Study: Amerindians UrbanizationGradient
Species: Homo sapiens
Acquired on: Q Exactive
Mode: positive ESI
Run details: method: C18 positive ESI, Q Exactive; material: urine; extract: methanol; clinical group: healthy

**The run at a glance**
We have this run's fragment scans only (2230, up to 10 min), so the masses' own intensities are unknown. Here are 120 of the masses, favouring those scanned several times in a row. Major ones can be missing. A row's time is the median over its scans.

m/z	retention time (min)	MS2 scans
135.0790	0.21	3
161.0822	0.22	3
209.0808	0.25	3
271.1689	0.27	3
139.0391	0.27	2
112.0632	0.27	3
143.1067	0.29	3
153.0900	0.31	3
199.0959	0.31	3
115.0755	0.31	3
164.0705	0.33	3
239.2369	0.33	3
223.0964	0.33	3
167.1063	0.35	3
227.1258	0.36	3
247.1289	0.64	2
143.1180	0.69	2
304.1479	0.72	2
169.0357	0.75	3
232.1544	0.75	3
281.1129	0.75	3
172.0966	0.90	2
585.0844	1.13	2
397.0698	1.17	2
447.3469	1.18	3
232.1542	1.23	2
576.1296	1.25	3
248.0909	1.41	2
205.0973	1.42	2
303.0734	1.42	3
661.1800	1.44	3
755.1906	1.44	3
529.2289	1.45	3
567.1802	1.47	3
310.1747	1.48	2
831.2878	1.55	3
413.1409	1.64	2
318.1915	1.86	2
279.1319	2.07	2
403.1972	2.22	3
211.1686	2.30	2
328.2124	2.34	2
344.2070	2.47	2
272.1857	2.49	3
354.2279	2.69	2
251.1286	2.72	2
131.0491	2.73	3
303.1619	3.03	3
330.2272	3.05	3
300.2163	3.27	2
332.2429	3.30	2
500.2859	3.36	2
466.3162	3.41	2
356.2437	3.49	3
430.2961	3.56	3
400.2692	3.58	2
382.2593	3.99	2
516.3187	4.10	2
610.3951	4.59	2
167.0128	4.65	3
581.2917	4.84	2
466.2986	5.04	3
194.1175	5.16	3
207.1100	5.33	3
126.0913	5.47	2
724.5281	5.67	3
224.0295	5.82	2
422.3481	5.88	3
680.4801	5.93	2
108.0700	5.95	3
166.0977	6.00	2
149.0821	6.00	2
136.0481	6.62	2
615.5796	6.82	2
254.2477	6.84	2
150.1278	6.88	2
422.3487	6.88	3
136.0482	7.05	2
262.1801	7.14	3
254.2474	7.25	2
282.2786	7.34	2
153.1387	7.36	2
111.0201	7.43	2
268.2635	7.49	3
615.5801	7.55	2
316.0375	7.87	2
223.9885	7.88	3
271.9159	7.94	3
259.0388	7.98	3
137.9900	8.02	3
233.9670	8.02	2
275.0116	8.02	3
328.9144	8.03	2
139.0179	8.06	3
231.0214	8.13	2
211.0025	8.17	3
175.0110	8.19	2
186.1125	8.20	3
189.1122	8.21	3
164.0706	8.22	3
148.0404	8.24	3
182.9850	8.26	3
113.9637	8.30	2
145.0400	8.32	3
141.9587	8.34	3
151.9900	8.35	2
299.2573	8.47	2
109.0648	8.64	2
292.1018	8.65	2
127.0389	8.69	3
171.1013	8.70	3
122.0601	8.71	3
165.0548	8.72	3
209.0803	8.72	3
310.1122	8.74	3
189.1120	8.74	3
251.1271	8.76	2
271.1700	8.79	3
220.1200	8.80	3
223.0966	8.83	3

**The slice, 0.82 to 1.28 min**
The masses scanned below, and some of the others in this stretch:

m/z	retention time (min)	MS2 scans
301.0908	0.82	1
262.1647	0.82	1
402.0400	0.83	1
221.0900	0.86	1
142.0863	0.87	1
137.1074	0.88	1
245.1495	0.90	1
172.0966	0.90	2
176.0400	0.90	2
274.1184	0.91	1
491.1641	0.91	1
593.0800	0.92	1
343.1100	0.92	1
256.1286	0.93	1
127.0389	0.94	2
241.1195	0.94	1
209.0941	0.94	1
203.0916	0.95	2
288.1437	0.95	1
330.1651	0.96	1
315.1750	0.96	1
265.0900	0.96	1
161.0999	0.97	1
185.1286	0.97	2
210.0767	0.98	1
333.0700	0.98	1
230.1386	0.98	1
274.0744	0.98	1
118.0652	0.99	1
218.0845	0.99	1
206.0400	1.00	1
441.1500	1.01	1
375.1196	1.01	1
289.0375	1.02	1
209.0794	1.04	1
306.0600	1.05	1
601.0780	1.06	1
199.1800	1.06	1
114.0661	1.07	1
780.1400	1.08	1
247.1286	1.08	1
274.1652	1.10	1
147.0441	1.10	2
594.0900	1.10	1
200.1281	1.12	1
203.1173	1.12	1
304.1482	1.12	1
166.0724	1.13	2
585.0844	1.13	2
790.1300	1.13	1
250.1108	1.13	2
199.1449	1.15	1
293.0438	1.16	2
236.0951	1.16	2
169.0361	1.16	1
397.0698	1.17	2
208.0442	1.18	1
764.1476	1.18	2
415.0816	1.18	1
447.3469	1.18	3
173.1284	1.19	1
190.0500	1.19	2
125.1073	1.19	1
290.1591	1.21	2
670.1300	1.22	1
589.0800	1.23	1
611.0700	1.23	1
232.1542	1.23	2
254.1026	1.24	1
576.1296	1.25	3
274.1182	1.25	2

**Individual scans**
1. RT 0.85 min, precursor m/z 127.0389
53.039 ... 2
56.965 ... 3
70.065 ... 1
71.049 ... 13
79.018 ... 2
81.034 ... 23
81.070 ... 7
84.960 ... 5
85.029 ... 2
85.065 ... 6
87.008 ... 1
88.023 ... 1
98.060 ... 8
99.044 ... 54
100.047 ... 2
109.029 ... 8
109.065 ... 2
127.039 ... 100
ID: The ion is C6H7O3+. Estimated probability 1.00.
Peaks: 53.039: C4H5+; 71.049: C4H7O+; 81.034: C5H5O+; 99.044: C5H7O2+; 109.029: C6H5O2+; 127.039: precursor

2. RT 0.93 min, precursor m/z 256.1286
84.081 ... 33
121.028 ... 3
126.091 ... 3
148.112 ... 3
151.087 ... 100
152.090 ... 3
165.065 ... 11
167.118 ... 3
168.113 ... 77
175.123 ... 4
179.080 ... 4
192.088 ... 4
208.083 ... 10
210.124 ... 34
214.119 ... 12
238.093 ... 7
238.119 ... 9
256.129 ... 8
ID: Likely formula C11H17N3O4 ([M+H]+, ion C11H18N3O4+). Estimated probability 0.97. Likely class: Carboxylic acids and derivatives.
Peaks: 84.081: C5H10N+; 151.087: C8H11N2O+; 168.113: C8H14N3O+; 210.124: C10H16N3O2+; 214.119: C9H16N3O3+; 238.119: C11H16N3O3+; 256.129: precursor
Chance of each structure for C11H17N3O4 [M+H]+: CC(=O)NC(CCCCNC(=O)CC#N)C(=O)O (in silico), p=0.20; [C-]#[N+]CC(=O)NCCCCC(NC(C)=O)C(=O)O (in silico), p=0.03; something else, p=0.77

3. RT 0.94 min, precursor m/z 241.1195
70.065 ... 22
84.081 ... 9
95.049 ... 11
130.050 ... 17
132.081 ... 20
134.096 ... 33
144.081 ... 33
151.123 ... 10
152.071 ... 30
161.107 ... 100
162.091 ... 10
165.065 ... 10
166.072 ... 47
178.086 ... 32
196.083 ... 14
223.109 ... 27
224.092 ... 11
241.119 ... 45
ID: The ion is C11H17N2O4+. Estimated probability 0.91.
Peaks: 70.065: C4H8N+; 84.081: C5H10N+; 95.049: C6H7O+; 130.050: C5H8NO3+; 132.081: C9H10N+; 134.096: C9H12N+; 144.081: C10H10N+; 151.123: C9H15N2+; 152.071: C8H10NO2+; 161.107: C10H13N2+; 162.091: C10H12NO+; 165.065: C8H9N2O2+; 178.086: C10H12NO2+; 224.092: C11H14NO4+; 241.119: precursor

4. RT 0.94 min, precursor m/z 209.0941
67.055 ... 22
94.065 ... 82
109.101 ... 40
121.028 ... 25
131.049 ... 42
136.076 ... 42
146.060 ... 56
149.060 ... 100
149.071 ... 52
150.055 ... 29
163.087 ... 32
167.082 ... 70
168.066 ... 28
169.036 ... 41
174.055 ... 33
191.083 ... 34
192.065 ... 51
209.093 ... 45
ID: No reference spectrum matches. No confident formula. Neutral losses: H2O to 191.083. Small ions: 167.082 C8H11N2O2+, 136.076 C8H10NO+, 109.101 C8H13+, 94.065 C6H8N+, 67.055 C5H7+.

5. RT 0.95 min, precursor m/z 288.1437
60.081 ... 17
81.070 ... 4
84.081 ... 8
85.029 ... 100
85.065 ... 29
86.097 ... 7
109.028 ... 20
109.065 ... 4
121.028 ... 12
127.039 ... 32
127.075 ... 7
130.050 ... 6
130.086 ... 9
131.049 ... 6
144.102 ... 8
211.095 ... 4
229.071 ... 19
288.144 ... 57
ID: Ion formula probably C13H22NO6+. Estimated probability 0.79.
Peaks: 60.081: C3H10N+; 81.070: C6H9+; 84.081: C5H10N+; 85.029: C4H5O2+; 85.065: C5H9O+; 86.097: C5H12N+; 109.028: C6H5O2+; 109.065: C7H9O+; 121.028: C7H5O2+; 127.039: C6H7O3+; 127.075: C7H11O2+; 130.050: C5H8NO3+; 130.086: C6H12NO2+; 131.049: C9H7O+; 144.102: C7H14NO2+; 229.071: C10H13O6+; 288.144: precursor

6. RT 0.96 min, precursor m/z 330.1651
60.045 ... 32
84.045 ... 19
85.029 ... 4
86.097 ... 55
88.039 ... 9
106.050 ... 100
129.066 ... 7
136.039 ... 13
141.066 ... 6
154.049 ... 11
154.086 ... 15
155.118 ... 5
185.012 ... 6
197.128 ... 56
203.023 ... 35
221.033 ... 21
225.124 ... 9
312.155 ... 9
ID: The ion is C14H24N3O6+. Estimated probability 1.00. Likely class: Carboxylic acids and derivatives.
Peaks: 60.045: C2H6NO+; 84.045: C4H6NO+; 85.029: C4H5O2+; 86.097: C5H12N+; 88.039: C3H6NO2+; 106.050: C3H8NO3+; 129.066: C5H9N2O2+; 136.039: C7H6NO2+; 141.066: C6H9N2O2+; 154.049: C7H8NO3+; 154.086: C8H12NO2+; 155.118: C8H15N2O+; 197.128: C10H17N2O2+; 225.124: C11H17N2O3+; 312.155: C14H22N3O5+
Chance of each structure: Glu-Leu-Ser, CC(C)CC(NC(=O)C(N)CCC(=O)O)C(=O)NC(CO)C(=O)O as [M+H-H2O]+, p=0.12; CC(C)CC(NC(=O)C1CCC(=O)N1)C(=O)NC(CO)C(=O)O as [M+H]+ (in silico), p=0.07; Glu-Ile-Ser, CCC(C)C(NC(=O)C(N)CCC(=O)O)C(=O)NC(CO)C(=O)O as [M+H-H2O]+, p=0.04; something else, p=0.77

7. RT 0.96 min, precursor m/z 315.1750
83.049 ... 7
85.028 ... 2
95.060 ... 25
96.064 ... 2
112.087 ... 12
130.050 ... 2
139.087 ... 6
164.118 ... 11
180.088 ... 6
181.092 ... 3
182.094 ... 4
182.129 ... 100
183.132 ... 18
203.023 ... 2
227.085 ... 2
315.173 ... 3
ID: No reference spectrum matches. No confident formula. Small ions: 112.087 C5H10N3+, 95.060 C5H7N2+, 83.049 C5H7O+.

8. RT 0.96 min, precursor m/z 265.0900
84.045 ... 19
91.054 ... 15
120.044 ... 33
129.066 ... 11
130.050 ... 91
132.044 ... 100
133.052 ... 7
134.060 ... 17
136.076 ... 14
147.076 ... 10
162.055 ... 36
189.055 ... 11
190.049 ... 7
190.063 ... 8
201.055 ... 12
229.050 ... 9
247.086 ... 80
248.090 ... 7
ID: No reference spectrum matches. No confident formula. Small ions: 147.076 C5H11N2O3+, 130.050 C5H8NO3+, 129.066 C5H9N2O2+, 91.054 C7H7+, 84.045 C4H6NO+.

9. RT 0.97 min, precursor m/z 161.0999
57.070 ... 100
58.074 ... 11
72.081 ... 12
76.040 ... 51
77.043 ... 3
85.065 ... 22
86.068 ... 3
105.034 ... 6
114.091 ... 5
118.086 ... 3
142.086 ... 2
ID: Likely formula C7H13NO3 ([M+H]+, ion C7H14NO3+). Estimated probability 0.92. Likely class: Carboxylic acids and derivatives. What was isolated is the M+1 isotope of that ion.

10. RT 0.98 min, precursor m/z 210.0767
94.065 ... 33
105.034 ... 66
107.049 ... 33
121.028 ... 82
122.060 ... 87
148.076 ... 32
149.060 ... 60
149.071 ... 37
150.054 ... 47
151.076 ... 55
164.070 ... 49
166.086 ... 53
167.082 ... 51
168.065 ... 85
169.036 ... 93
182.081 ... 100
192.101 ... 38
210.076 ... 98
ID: Likely formula C10H11NO4 ([M+H]+, ion C10H12NO4+). Estimated probability 0.88.
Peaks: 94.065: C6H8N+; 105.034: C7H5O+; 107.049: C7H7O+; 121.028: C7H5O2+; 122.060: C7H8NO+; 148.076: C9H10NO+; 149.060: C9H9O2+; 150.054: C8H8NO2+; 151.076: C9H11O2+; 164.070: C9H10NO2+; 166.086: C9H12NO2+; 168.065: C8H10NO3+; 182.081: C9H12NO3+; 210.076: precursor

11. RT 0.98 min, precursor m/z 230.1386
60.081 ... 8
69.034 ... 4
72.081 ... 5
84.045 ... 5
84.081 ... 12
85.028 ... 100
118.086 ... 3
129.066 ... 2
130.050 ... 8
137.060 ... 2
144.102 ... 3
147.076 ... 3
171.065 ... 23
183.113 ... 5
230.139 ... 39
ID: CAR 4:1, C11H19NO4, [M+H]+; acylcarnitine by its class-specific fragments. The chain is known only by its carbons and double bonds.
Peaks: 60.081: C3H10N+; 69.034: C4H5O+; 72.081: C4H10N+; 84.045: C4H6NO+; 84.081: C5H10N+; 85.028: C4H5O2+; 130.050: C5H8NO3+; 171.065: C8H11O4+; 230.139: precursor

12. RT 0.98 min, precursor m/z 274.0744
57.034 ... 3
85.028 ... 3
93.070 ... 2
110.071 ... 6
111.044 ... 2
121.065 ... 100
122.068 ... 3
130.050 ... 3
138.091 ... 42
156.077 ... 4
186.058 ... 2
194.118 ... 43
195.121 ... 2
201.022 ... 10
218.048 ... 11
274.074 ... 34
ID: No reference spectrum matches. Formula candidates: C11H16NO5S+ 0.62. The first would be C11H15NO5S as [M+H]+. Assuming C11H16NO5S+: peaks explained: 218.048 C8H12NO4S+, 201.022 C8H9O4S+, 194.118 C11H16NO2+, 138.091 C8H12NO+, 121.065 C8H9O+. Neutral losses: SO3 to 194.118.

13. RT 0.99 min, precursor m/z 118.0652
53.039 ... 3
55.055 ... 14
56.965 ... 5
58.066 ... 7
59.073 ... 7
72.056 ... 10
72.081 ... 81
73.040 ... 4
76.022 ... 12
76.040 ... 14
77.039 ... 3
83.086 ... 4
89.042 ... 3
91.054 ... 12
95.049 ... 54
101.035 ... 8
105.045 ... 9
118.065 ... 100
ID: Ion formula probably C8H8N+.

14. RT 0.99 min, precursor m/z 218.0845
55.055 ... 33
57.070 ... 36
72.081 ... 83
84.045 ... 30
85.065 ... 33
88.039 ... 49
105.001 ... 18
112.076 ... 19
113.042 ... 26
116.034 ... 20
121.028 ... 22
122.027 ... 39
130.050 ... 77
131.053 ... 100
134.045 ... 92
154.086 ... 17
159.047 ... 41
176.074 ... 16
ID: Ion formula probably C9H16NO3S+. Estimated probability 0.74. Likely class: Carboxylic acids and derivatives.
Peaks: 55.055: C4H7+; 57.070: C4H9+; 72.081: C4H10N+; 84.045: C4H6NO+; 85.065: C5H9O+; 88.039: C3H6NO2+; 105.001: C3H5O2S+; 112.076: C6H10NO+; 113.042: C6H9S+; 116.034: C4H6NO3+; 121.028: C7H5O2+; 122.027: C3H8NO2S+; 130.050: C5H8NO3+; 131.053: C6H11OS+; 154.086: C8H12NO2+; 159.047: C7H11O2S+; 176.074: C7H14NO2S+

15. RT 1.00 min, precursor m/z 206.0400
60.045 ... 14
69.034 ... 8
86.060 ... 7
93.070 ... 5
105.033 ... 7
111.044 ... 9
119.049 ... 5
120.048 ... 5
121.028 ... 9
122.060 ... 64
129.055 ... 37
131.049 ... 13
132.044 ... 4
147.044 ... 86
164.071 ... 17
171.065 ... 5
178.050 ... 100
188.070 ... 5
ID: Probably not a sample metabolite as such: calcium adduct ion, CaC5H14N2O2S+. Estimated probability 0.67.

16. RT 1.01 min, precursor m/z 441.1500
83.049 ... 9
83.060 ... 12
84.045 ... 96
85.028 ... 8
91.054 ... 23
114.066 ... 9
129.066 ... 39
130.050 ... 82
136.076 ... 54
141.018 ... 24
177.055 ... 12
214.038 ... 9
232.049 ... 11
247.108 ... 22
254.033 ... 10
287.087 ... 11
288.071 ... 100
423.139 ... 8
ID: Likely formula C19H24N2O10 ([M+H]+, ion C19H25N2O10+). Estimated probability 0.96. Likely class: Carboxylic acids and derivatives.
Peaks: 83.049: C5H7O+; 83.060: C4H7N2+; 84.045: C4H6NO+; 85.028: C4H5O2+; 91.054: C7H7+; 129.066: C5H9N2O2+; 130.050: C5H8NO3+; 136.076: C8H10NO+; 141.018: C6H5O4+; 177.055: C10H9O3+; 232.049: C11H8N2O4+•; 247.108: C13H15N2O3+; 287.087: C11H15N2O7+; 288.071: C11H14NO8+; 423.139: C19H23N2O9+
Chance of each structure for C19H24N2O10 [M+H]+: NC(=O)CCC(NC(=O)Cc1ccccc1)C(=O)OC1OC(C(=O)O)C(O)C(O)C1O (in silico), p=0.13; something else, p=0.87

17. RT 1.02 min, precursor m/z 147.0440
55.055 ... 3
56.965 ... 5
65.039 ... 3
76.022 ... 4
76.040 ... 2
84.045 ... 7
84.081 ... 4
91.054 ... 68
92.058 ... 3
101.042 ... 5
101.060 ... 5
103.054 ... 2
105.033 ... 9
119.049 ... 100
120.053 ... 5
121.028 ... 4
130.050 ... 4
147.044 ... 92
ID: The ion is C9H7O2+. Estimated probability 1.00.
Peaks: 91.054: C7H7+; 105.033: C7H5O+; 119.049: C8H7O+; 147.044: precursor

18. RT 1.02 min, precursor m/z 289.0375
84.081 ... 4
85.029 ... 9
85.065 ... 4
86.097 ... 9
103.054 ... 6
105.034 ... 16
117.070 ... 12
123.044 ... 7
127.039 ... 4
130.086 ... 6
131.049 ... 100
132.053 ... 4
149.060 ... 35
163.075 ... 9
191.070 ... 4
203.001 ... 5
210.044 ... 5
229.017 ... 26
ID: Likely formula C11H12O7S ([M+H]+, ion C11H13O7S+). Estimated probability 0.73.
Peaks: 85.029: C4H5O2+; 85.065: C5H9O+; 103.054: C8H7+; 105.034: C7H5O+; 117.070: C9H9+; 123.044: C7H7O2+; 127.039: C6H7O3+; 131.049: C9H7O+; 149.060: C9H9O2+; 163.075: C10H11O2+; 203.001: C7H7O5S+; 229.017: C9H9O5S+
Chance of each structure: O=C1CCC(Cc2ccc(O)c(OS(=O)(=O)O)c2)O1 as [M+H]+, p=0.05; O=C1CCC(Cc2ccc(OS(=O)(=O)O)c(O)c2)O1 as [M+H]+, p=0.03; 4-hydroxy-5-(4-hydroxy-3-sulfooxyphenyl)pentanoic acid, O=C(O)CCC(O)Cc1ccc(O)c(OS(=O)(=O)O)c1 as [M+H-H2O]+, p=0.03; something else, p=0.89

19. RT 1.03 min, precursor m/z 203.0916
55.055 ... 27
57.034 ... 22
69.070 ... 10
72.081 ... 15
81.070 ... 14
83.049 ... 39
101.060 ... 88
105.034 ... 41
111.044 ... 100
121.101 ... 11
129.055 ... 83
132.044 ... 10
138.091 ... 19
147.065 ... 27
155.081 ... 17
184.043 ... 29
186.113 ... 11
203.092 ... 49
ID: The ion is C9H15O5+. A better scan would help confirm this. Estimated probability 0.98.
Peaks: 55.055: C4H7+; 57.034: C3H5O+; 69.070: C5H9+; 81.070: C6H9+; 83.049: C5H7O+; 101.060: C5H9O2+; 105.034: C7H5O+; 111.044: C6H7O2+; 129.055: C6H9O3+; 147.065: C6H11O4+; 203.092: precursor
Chance of each structure: 6-(2,3-dihydroxypropoxy)-6-oxohexanoic acid, O=C(O)CCCCC(=O)OCC(O)CO as [M+H-H2O]+, p=0.08; 6-(oxiran-2-ylmethoxy)-6-oxohexanoic acid, O=C(O)CCCCC(=O)OCC1CO1 as [M+H]+, p=0.03; O=C1CCCCC(=O)OCC(O)CO1 as [M+H]+ (in silico), p=0.03; something else, p=0.86

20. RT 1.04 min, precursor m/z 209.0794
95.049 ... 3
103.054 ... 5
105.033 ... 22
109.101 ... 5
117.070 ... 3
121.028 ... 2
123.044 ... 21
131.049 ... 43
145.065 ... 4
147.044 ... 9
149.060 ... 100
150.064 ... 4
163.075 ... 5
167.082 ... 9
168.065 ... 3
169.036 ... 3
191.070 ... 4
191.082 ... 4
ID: The ion is C11H13O4+. Estimated probability 1.00.
Peaks: 103.054: C8H7+; 105.033: C7H5O+; 109.101: C8H13+; 123.044: C7H7O2+; 131.049: C9H7O+; 147.044: C9H7O2+; 149.060: C9H9O2+; 163.075: C10H11O2+; 191.070: C11H11O3+

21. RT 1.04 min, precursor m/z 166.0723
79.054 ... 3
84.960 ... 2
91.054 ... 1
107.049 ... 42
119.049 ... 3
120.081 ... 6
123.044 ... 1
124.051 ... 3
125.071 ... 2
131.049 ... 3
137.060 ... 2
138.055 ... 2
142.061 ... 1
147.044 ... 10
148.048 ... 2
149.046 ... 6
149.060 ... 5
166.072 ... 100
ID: Ion formula probably C6H8N5O+.

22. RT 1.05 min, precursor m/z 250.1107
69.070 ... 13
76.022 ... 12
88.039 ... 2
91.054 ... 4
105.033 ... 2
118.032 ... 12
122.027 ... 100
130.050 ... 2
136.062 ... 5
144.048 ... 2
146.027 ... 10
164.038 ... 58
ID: Likely formula C10H19NO4S ([M+H]+, ion C10H20NO4S+). Estimated probability 0.95. Likely class: Carboxylic acids and derivatives.
Peaks: 69.070: C5H9+; 76.022: C2H6NS+; 91.054: C7H7+; 118.032: C4H8NOS+; 122.027: C3H8NO2S+; 146.027: C5H8NO2S+; 164.038: C5H10NO3S+
Chance of each structure for C10H19NO4S [M+H]+: N-acetylfelinine*, CC(=O)NC(CSC(C)(C)CCO)C(=O)O, p=0.17; CC(=O)NC(CSCCC(C)(C)O)C(=O)O, p=0.04; something else, p=0.79

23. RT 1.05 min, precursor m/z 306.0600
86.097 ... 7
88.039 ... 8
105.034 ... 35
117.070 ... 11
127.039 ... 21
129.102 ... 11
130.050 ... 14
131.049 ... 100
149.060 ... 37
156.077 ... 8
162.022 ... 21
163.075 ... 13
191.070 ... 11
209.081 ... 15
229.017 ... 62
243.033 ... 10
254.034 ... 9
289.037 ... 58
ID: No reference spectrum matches. No confident formula. Small ions: 156.077 C6H10N3O2+, 130.050 C5H8NO3+, 129.102 C6H13N2O+, 127.039 C6H7O3+, 117.070 C9H9+, 88.039 C3H6NO2+, 86.097 C5H12N+.

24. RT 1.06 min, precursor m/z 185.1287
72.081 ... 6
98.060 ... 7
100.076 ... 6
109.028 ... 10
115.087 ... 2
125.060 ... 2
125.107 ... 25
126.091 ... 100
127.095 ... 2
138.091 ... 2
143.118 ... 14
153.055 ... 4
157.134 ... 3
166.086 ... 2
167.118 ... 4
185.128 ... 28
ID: The ion is C9H17N2O2+. Estimated probability 0.93.
Peaks: 72.081: C4H10N+; 98.060: C5H8NO+; 100.076: C5H10NO+; 125.107: C7H13N2+; 126.091: C7H12NO+; 143.118: C7H15N2O+; 185.128: precursor

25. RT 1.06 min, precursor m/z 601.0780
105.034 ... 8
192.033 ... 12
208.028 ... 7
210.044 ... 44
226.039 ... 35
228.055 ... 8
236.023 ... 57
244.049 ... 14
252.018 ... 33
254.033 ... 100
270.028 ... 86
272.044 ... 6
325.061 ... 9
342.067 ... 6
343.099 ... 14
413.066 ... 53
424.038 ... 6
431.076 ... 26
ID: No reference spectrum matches. Formula candidates: C23H25N2O13S2+ 0.36.

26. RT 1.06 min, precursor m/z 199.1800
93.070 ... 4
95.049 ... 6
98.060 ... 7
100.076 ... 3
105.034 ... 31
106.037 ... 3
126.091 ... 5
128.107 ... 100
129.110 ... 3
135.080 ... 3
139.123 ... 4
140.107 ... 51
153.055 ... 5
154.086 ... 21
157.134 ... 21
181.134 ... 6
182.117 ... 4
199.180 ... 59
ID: Ion formula probably C11H23N2O+. Estimated probability 0.70.
Peaks: 95.049: C6H7O+; 98.060: C5H8NO+; 126.091: C7H12NO+; 128.107: C7H14NO+; 140.107: C8H14NO+; 157.134: C8H17N2O+; 199.180: precursor
Chance of each structure for C11H22N2O [M+H]+: N-(3-pyrrolidin-1-ylpropyl)butanamide, CCCC(=O)NCCCN1CCCC1, p=0.10; something else, p=0.90

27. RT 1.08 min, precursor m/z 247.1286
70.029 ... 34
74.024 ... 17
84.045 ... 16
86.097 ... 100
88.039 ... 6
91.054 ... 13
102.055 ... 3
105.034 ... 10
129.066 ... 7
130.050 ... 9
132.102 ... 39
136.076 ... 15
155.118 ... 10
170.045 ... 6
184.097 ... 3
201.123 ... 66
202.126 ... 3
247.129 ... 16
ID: Likely formula C10H18N2O5 ([M+H]+, ion C10H19N2O5+). Estimated probability 0.96.
Peaks: 70.029: C3H4NO+; 74.024: C2H4NO2+; 84.045: C4H6NO+; 86.097: C5H12N+; 88.039: C3H6NO2+; 91.054: C7H7+; 105.034: C7H5O+; 129.066: C5H9N2O2+; 130.050: C5H8NO3+; 132.102: C6H14NO2+; 136.076: C8H10NO+; 155.118: C8H15N2O+; 170.045: C7H8NO4+; 201.123: C9H17N2O3+; 247.129: precursor
Chance of each structure for C10H18N2O5 [M+H]+: beta-Aspartylleucine, CC(C)CC(NC(=O)CC(N)C(=O)O)C(=O)O, p=0.43; Asp-Ile, CCC(C)C(NC(=O)C(N)CC(=O)O)C(=O)O, p=0.03; something else, p=0.54

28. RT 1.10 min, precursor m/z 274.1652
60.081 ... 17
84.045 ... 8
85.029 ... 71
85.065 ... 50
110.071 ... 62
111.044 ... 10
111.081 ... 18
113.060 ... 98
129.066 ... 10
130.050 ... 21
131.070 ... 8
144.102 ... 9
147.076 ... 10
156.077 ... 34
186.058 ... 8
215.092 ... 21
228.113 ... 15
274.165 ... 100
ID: [M+H]+ of CAR 6:1;O, C13H23NO5 (rule-based lipid annotation).
Peaks: 60.081: C3H10N+; 84.045: C4H6NO+; 85.029: C4H5O2+; 85.065: C5H9O+; 111.044: C6H7O2+; 111.081: C7H11O+; 113.060: C6H9O2+; 130.050: C5H8NO3+; 131.070: C6H11O3+; 144.102: C7H14NO2+; 215.092: C10H15O5+; 274.165: precursor

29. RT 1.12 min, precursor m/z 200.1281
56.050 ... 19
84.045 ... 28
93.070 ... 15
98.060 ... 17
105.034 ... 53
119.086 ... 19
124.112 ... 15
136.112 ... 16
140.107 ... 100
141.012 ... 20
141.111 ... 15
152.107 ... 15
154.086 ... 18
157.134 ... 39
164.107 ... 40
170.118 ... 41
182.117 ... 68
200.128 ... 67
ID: Ion formula probably C10H18NO3+. Estimated probability 0.89.
Peaks: 56.050: C3H6N+; 84.045: C4H6NO+; 93.070: C7H9+; 98.060: C5H8NO+; 105.034: C7H5O+; 119.086: C9H11+; 124.112: C8H14N+; 136.112: C9H14N+; 140.107: C8H14NO+; 152.107: C9H14NO+; 154.086: C8H12NO2+; 164.107: C10H14NO+; 170.118: C9H16NO2+; 182.117: C10H16NO2+; 200.128: precursor

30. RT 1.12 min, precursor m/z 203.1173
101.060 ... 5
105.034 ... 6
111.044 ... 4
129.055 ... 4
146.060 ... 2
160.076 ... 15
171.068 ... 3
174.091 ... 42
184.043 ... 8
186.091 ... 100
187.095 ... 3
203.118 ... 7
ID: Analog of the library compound (COc1cc2c(cn1)C1NCCC1CC2); mass difference -2.0157, -H2. (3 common, 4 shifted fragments) Formula C12H14N2O, [M+H]+. The scaffold is a hypothesis.
Peaks: 146.060: C9H8NO+; 160.076: C10H10NO+; 174.091: C11H12NO+; 186.091: C12H12NO+; 203.118: precursor

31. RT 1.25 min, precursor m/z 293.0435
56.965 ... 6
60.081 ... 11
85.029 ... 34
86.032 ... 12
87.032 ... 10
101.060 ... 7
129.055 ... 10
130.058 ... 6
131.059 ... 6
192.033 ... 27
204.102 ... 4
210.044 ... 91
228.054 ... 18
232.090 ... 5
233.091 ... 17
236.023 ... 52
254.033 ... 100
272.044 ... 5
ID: Probably not a sample metabolite as such: calcium adduct ion, CaC11H13N2O5+. Estimated probability 0.75.

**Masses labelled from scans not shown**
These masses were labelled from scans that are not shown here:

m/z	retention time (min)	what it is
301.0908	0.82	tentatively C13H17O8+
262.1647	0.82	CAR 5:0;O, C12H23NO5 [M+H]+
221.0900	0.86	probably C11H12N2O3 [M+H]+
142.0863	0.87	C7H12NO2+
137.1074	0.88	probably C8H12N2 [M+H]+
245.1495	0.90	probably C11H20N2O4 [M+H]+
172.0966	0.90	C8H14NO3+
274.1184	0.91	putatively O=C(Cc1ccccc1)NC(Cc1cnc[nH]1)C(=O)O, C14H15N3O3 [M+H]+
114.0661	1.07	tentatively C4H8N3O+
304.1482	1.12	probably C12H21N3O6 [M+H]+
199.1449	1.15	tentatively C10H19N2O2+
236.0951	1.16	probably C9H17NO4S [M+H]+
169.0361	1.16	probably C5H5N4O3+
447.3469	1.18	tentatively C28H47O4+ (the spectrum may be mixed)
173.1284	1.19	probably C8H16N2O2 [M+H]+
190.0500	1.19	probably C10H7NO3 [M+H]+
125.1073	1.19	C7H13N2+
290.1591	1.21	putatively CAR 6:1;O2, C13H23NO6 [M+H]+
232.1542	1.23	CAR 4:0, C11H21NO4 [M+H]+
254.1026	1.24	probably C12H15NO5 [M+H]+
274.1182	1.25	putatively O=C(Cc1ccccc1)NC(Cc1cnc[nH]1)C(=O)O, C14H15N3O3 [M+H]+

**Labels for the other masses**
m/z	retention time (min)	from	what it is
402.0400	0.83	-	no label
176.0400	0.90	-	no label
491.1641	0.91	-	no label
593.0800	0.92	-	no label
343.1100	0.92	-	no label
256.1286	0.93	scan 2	probably C11H17N3O4 [M+H]+
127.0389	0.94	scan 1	C6H7O3+
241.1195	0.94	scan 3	C11H17N2O4+
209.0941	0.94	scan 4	no label
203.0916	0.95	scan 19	probably C9H15O5+
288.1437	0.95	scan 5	tentatively C13H22NO6+
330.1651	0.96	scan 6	C14H24N3O6+
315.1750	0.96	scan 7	no label
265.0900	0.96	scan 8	no label
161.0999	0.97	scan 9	perhaps an isotope peak of C7H14NO3+
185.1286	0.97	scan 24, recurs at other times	C9H17N2O2+ (perhaps background, or a peak's tail)
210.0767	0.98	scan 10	probably C10H11NO4 [M+H]+
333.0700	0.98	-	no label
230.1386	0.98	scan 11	CAR 4:1, C11H19NO4 [M+H]+
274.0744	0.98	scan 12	no label
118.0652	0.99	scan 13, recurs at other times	tentatively C8H8N+ (perhaps background, or a peak's tail)
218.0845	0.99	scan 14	tentatively C9H16NO3S+
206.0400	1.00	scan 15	probably a calcium adduct ion
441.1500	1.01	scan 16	probably C19H24N2O10 [M+H]+
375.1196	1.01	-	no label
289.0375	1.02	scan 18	probably C11H12O7S [M+H]+
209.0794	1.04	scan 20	C11H13O4+
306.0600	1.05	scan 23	no label
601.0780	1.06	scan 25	no label
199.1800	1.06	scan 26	tentatively C11H23N2O+
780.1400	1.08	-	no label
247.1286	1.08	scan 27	probably C10H18N2O5 [M+H]+
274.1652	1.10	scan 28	CAR 6:1;O, C13H23NO5 [M+H]+
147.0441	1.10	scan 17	C9H7O2+
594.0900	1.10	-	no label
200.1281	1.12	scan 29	tentatively C10H18NO3+
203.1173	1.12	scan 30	probably C12H14N2O [M+H]+
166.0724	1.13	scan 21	tentatively C6H8N5O+
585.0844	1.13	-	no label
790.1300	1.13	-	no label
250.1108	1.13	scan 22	probably C10H19NO4S [M+H]+
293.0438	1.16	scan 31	probably a calcium adduct ion
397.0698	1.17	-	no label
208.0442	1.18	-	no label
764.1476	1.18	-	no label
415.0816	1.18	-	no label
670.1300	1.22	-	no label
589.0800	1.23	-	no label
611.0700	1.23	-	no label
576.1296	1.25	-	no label